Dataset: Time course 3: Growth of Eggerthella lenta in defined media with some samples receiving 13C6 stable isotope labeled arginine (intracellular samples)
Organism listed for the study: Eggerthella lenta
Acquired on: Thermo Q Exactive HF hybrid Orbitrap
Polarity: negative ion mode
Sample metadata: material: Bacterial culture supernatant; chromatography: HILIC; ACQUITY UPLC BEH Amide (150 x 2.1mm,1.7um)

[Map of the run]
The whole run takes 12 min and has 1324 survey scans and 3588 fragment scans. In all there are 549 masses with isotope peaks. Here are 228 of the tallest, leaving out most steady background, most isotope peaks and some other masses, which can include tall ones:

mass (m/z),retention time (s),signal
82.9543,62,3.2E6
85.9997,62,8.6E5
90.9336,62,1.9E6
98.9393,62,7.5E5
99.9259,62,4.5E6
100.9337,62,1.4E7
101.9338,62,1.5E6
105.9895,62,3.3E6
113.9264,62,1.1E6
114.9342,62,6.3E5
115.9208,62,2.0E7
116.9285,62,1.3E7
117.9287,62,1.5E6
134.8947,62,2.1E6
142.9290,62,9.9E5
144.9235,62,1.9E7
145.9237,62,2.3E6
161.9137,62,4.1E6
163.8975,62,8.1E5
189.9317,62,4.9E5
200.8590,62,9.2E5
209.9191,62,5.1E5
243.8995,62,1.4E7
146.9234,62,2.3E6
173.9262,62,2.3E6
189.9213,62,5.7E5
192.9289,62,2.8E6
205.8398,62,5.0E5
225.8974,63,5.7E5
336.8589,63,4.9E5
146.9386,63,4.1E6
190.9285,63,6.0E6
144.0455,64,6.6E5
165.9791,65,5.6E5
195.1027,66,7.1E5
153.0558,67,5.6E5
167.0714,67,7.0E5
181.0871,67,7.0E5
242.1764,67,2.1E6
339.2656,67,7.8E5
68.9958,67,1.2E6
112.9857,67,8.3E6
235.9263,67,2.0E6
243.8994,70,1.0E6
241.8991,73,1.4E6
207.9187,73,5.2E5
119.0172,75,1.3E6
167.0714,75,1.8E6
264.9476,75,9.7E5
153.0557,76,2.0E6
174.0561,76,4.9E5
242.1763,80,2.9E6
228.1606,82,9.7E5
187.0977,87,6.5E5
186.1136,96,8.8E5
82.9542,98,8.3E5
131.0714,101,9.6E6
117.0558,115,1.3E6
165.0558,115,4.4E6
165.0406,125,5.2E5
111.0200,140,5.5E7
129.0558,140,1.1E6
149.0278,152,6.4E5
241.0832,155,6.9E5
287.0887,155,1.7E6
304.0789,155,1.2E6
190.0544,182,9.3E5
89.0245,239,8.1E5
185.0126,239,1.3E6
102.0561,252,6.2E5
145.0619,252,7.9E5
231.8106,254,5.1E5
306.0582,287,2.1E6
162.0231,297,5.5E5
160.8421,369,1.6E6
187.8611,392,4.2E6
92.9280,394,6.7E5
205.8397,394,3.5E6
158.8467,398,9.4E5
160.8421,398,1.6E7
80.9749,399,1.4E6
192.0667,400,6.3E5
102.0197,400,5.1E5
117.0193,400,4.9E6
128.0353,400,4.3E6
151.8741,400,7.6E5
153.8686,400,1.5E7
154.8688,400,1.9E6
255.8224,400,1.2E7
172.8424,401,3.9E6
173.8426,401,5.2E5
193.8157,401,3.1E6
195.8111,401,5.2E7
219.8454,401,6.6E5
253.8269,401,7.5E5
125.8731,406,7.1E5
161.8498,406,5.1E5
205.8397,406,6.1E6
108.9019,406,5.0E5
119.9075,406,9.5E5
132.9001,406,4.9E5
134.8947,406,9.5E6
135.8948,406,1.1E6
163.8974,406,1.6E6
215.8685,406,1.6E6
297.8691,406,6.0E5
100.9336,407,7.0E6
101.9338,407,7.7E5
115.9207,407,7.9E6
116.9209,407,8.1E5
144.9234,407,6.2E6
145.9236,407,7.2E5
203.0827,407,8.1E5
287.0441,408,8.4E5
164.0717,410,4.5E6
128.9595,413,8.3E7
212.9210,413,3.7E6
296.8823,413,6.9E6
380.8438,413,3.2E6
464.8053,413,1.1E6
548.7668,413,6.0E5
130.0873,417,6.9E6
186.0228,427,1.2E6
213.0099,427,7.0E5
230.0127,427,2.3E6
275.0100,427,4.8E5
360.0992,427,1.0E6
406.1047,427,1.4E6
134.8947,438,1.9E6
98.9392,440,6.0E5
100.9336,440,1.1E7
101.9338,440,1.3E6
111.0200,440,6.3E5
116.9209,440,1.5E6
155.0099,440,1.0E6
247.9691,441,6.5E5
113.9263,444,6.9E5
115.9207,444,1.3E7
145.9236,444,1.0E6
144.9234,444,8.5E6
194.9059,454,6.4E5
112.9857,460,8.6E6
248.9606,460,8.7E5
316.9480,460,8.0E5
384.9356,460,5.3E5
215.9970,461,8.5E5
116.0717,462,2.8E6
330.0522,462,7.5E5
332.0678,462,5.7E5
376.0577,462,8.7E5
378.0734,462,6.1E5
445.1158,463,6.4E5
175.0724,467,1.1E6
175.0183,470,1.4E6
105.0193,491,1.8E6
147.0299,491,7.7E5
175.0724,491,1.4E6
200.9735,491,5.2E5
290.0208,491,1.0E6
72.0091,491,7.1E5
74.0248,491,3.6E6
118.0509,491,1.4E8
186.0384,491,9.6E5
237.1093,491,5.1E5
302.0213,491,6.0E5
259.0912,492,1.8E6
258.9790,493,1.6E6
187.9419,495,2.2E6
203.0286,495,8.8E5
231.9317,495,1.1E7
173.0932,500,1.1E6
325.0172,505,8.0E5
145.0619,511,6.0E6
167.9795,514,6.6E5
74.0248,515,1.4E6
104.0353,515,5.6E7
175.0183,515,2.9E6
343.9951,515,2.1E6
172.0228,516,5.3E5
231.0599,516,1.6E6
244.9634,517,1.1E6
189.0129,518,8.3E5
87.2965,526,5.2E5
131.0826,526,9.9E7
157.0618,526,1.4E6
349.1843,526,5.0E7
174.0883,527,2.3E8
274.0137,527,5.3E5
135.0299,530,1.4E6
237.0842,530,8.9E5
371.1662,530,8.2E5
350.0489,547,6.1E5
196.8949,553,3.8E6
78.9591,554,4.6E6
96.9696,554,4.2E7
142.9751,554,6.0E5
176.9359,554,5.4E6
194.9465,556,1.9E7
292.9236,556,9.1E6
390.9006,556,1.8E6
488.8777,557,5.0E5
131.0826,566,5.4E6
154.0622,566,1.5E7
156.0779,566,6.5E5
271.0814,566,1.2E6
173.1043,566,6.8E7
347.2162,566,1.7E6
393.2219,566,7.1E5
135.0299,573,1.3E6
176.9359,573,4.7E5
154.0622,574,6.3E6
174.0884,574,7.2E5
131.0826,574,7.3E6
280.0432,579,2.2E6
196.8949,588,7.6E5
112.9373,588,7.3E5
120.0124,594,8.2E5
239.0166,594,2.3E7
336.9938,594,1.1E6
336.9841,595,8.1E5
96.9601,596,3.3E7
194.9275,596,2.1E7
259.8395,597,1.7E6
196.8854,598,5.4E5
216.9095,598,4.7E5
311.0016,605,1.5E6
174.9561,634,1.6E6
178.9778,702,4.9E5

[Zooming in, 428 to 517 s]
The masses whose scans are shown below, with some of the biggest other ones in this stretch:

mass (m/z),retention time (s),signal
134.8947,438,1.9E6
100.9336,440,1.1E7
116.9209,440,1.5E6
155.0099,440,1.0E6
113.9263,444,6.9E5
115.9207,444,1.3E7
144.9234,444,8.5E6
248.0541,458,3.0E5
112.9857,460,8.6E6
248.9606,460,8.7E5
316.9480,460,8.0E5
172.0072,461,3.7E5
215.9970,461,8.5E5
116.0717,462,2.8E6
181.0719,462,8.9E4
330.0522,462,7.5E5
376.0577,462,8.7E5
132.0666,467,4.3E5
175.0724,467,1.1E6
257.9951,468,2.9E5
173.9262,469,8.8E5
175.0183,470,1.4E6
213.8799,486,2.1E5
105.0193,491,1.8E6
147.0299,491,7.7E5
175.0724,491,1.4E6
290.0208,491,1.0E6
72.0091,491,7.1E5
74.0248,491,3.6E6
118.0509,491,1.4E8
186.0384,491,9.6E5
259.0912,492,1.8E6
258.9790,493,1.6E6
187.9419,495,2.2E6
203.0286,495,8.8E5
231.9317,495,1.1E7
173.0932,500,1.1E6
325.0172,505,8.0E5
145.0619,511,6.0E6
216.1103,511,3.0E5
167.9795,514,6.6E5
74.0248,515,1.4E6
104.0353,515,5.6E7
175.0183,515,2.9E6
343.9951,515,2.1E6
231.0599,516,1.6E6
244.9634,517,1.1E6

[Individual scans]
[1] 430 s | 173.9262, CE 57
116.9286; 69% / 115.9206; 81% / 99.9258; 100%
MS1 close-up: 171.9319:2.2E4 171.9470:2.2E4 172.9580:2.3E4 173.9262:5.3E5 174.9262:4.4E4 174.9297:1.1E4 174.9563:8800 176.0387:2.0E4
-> Reads as metal adduct ion.

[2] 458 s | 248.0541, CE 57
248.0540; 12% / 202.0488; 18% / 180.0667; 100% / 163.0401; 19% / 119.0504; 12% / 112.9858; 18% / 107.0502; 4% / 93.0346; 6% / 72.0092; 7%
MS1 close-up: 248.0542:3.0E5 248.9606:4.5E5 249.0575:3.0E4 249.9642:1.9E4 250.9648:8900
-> Mass differences fit CH2O2 to 202.0488. Formula: undetermined. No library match.

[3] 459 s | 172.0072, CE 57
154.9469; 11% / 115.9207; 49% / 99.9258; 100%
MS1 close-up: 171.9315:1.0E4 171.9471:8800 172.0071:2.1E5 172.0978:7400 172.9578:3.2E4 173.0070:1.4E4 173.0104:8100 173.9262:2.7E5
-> Reads as inorganic or metal-containing ion.

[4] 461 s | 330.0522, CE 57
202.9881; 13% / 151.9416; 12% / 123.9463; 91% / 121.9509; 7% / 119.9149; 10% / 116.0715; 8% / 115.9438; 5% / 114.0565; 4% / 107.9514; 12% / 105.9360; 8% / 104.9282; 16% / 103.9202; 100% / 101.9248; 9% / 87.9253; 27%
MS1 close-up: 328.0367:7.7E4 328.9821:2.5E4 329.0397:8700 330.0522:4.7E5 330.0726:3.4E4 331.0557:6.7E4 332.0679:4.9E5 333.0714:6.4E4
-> Reads as inorganic or metal-containing ion.

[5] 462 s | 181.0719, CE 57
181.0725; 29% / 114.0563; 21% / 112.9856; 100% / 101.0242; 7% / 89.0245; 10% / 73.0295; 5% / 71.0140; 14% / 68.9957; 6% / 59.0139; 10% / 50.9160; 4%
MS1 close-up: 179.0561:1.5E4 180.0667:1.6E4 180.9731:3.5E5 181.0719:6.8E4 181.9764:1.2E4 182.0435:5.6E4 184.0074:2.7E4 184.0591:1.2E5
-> Ion formula probably C6H13O6-. This spectrum alone may not be enough to confirm it. Much of the strong signal is not assigned to this ion. The spectrum may be mixed.

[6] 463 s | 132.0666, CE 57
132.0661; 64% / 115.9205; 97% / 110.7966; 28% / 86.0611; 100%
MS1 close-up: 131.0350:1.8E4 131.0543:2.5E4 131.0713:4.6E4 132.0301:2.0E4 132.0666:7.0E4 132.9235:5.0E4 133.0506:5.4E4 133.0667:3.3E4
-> Composition C5H10NO3-; not identified further.

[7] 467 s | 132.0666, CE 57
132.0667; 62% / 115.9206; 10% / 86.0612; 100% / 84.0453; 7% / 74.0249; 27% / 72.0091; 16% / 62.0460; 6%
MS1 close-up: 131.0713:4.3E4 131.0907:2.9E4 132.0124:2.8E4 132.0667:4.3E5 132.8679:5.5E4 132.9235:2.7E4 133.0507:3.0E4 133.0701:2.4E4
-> Composition C5H10NO3-; not identified further. Class: Carboxylic acids and derivatives.
Annotated peaks: 72.0091: C2H2NO2-; 74.0249: C2H4NO2-; 84.0453: C4H6NO-; 86.0612: C4H8NO-; 132.0667: C5H10NO3- precursor

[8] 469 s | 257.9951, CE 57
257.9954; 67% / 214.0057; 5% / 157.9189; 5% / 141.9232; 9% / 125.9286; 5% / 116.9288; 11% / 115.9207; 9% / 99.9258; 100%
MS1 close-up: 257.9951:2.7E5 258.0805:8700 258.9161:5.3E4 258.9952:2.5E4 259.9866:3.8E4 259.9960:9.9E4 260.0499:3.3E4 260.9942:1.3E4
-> Reads as inorganic or metal-containing ion.

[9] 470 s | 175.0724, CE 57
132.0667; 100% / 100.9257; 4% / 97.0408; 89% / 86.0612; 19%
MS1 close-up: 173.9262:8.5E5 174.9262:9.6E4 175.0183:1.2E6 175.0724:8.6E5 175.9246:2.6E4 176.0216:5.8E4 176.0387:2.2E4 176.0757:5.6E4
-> C6H11N2O4-; most likely C6H12N2O4 as [M-H]-. No structure assigned.
Possible structures for C6H12N2O4 [M-H]- (probability): NC(=O)OCCCC(N)C(=O)O (in silico): 9%; 5-(carbamoylamino)-2-hydroxypentanoic acid, NC(=O)NCCCC(O)C(=O)O (in silico): 5%; not listed: 86%
Annotated peaks: 86.0612: C4H8NO-; 97.0408: C4H5N2O-; 132.0667: C5H10NO3-

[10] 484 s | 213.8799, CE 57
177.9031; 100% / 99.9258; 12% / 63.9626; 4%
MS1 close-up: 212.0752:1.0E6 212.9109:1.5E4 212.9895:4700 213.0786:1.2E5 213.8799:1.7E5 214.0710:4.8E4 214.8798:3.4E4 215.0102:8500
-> Reads as inorganic or metal-containing ion.

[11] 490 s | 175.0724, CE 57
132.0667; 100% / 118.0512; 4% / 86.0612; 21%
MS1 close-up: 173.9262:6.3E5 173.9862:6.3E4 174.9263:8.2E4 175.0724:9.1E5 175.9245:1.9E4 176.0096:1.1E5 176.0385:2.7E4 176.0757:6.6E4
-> C6H11N2O4-; most likely C6H12N2O4 as [M-H]-. No structure assigned.
Possible structures for C6H12N2O4 [M-H]- (probability): NC(=O)OCCCC(N)C(=O)O (in silico): 9%; 5-(carbamoylamino)-2-hydroxypentanoic acid, NC(=O)NCCCC(O)C(=O)O (in silico): 5%; not listed: 86%
Annotated peaks: 86.0612: C4H8NO-; 118.0512: C4H8NO3-; 132.0667: C5H10NO3-

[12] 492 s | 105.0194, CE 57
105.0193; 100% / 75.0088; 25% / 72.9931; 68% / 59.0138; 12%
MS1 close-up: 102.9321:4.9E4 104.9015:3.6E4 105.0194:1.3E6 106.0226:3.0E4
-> Composition C3H5O4-; not identified further.
Annotated peaks: 59.0138: C2H3O2-; 72.9931: C2HO3-; 75.0088: C2H3O3-; 105.0193: C3H5O4- precursor

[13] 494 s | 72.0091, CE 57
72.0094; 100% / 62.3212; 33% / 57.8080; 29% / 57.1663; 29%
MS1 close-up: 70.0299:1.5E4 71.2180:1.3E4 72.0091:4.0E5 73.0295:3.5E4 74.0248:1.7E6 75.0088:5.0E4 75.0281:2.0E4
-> Composition C2H2NO2-; not identified further. May be an in-source fragment.

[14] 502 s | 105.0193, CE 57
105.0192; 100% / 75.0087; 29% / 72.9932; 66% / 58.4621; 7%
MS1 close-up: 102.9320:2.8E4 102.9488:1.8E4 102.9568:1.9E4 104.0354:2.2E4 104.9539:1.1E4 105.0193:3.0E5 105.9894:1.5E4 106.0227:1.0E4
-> Composition C3H5O4-; not identified further. Class: Organooxygen compounds.
Annotated peaks: 72.9932: C2HO3-; 75.0087: C2H3O3-; 105.0192: C3H5O4- precursor

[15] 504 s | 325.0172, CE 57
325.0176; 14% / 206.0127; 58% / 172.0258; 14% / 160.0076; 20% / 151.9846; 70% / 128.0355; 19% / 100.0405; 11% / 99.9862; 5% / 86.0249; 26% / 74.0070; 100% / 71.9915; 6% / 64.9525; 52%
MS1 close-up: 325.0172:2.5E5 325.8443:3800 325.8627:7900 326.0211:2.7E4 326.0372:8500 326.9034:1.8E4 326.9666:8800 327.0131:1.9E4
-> C9H13N2O7S2-; most likely C9H14N2O7S2 as [M-H]-. No structure assigned. Class: Carboxylic acids and derivatives.
Possible structures for C9H14N2O7S2 [M-H]- (probability): COC(=O)C(=O)NC(CSSCC(N)C(=O)O)C(=O)O (in silico): 13%; COC(=O)C(CSSCC(N)C(=O)O)NC(=O)C(=O)O (in silico): 3%; not listed: 84%
Annotated peaks: 64.9525: HS2-; 71.9915: C2H2NS-; 74.0070: C2H4NS-; 86.0249: C3H4NO2-; 99.9862: C3H2NOS-; 100.0405: C4H6NO2-; 128.0355: C5H6NO3-; 160.0076: C5H6NO3S-; 206.0127: C6H8NO5S-; 325.0176: C9H13N2O7S2- precursor

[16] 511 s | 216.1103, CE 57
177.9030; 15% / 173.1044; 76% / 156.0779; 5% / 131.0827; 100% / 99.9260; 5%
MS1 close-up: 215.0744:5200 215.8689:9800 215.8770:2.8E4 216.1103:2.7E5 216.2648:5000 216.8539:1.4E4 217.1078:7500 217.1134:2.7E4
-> C7H14N5O3-; most likely C7H15N5O3 as [M-H]-. No structure assigned. Class: Carboxylic acids and derivatives.
Annotated peaks: 131.0827: C5H11N2O2-; 156.0779: C6H10N3O2-; 173.1044: C6H13N4O2-

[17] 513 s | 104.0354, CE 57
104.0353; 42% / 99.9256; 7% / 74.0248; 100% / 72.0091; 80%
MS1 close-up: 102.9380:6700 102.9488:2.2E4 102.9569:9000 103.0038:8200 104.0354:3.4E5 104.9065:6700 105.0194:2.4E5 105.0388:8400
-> Composition C3H6NO3-; not identified further. Class: Carboxylic acids and derivatives.
Annotated peaks: 72.0091: C2H2NO2-; 74.0248: C2H4NO2-; 104.0353: C3H6NO3- precursor

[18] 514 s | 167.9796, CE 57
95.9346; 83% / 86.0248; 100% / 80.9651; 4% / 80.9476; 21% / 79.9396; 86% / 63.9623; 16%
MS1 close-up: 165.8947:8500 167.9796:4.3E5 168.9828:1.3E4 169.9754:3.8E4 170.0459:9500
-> Ion formula probably C3H6NO3S2-. Class: Carboxylic acids and derivatives.
Annotated peaks: 80.9476: HOS2-; 80.9651: HO3S-; 86.0248: C3H4NO2-

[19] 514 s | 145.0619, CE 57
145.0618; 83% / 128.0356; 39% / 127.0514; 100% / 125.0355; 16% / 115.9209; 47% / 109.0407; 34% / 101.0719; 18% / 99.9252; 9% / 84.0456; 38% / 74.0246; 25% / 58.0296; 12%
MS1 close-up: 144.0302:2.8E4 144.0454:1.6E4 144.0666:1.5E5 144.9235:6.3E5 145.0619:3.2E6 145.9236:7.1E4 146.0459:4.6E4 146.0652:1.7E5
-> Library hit: Glutamine; C5H10N2O3; [M-H]-; N=C(O)CCC(N)C(=O)O. Alternative with the same formula: Ala-gly (CC(N)C(=O)NCC(=O)O).
Annotated peaks: 58.0296: C2H4NO-; 74.0246: C2H4NO2-; 84.0456: C4H6NO-; 101.0719: C4H9N2O-; 109.0407: C5H5N2O-; 127.0514: C5H7N2O2-; 128.0356: C5H6NO3-; 145.0618: C5H9N2O3- precursor

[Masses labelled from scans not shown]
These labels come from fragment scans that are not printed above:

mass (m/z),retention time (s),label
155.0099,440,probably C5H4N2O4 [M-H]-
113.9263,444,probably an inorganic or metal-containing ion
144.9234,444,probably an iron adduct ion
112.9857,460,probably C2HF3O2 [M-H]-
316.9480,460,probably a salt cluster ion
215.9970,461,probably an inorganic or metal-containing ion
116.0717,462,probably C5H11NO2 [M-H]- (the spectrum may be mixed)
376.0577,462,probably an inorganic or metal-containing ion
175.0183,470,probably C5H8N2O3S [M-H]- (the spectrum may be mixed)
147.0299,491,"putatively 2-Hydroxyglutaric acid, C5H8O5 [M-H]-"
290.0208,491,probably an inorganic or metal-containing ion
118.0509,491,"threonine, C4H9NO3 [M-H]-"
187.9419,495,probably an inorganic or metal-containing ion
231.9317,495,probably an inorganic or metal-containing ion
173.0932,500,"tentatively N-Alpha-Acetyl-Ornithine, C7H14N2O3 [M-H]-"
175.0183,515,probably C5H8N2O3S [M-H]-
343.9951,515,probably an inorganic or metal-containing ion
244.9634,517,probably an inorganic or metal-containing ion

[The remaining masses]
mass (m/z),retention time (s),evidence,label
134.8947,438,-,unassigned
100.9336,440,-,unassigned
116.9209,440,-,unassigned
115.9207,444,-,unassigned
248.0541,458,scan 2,unassigned
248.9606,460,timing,probably [2M+Na-2H]- of the molecule that gives 112.9857 (C2HF3O2)
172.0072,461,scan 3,probably an inorganic or metal-containing ion
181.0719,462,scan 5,tentatively C6H13O6- (the spectrum may be mixed)
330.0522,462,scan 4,probably an inorganic or metal-containing ion
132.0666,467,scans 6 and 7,probably C5H10NO3-
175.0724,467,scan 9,probably C6H12N2O4 [M-H]-
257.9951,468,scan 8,probably an inorganic or metal-containing ion
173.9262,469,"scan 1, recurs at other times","probably a metal adduct ion (perhaps background, or a peak's tail)"
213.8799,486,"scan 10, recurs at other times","probably an inorganic or metal-containing ion (perhaps background, or a peak's tail)"
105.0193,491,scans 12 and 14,C3H5O4-
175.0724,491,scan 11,probably C6H12N2O4 [M-H]-
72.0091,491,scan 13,probably C2H2NO2-
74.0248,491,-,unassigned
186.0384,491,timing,probably [M-H+HCOONa]- of the molecule that gives 118.0509 (threonine)
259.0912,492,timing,probably [2M+Na-2H]- of the molecule that gives 118.0509 (threonine)
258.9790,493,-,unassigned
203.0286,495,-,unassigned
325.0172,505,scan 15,probably C9H14N2O7S2 [M-H]-
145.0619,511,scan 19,"putatively Glutamine or an isomer, C5H10N2O3 [M-H]-"
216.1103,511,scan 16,probably C7H15N5O3 [M-H]-
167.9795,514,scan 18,tentatively C3H6NO3S2-
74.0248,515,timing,probably an in-source fragment of the molecule that gives 104.0353 (C3H6NO3-)
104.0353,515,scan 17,C3H6NO3-
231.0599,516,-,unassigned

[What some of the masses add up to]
- At 460 s, 2 masses probably come from one molecule, C2HF3O2: 112.9857 [M-H]- and 248.9606 [2M+Na-2H]-.
- At 491 s, 3 masses probably come from one molecule, threonine (C4H9NO3): 118.0509 [M-H]-, 186.0384 [M-H+HCOONa]- and 259.0912 [2M+Na-2H]-.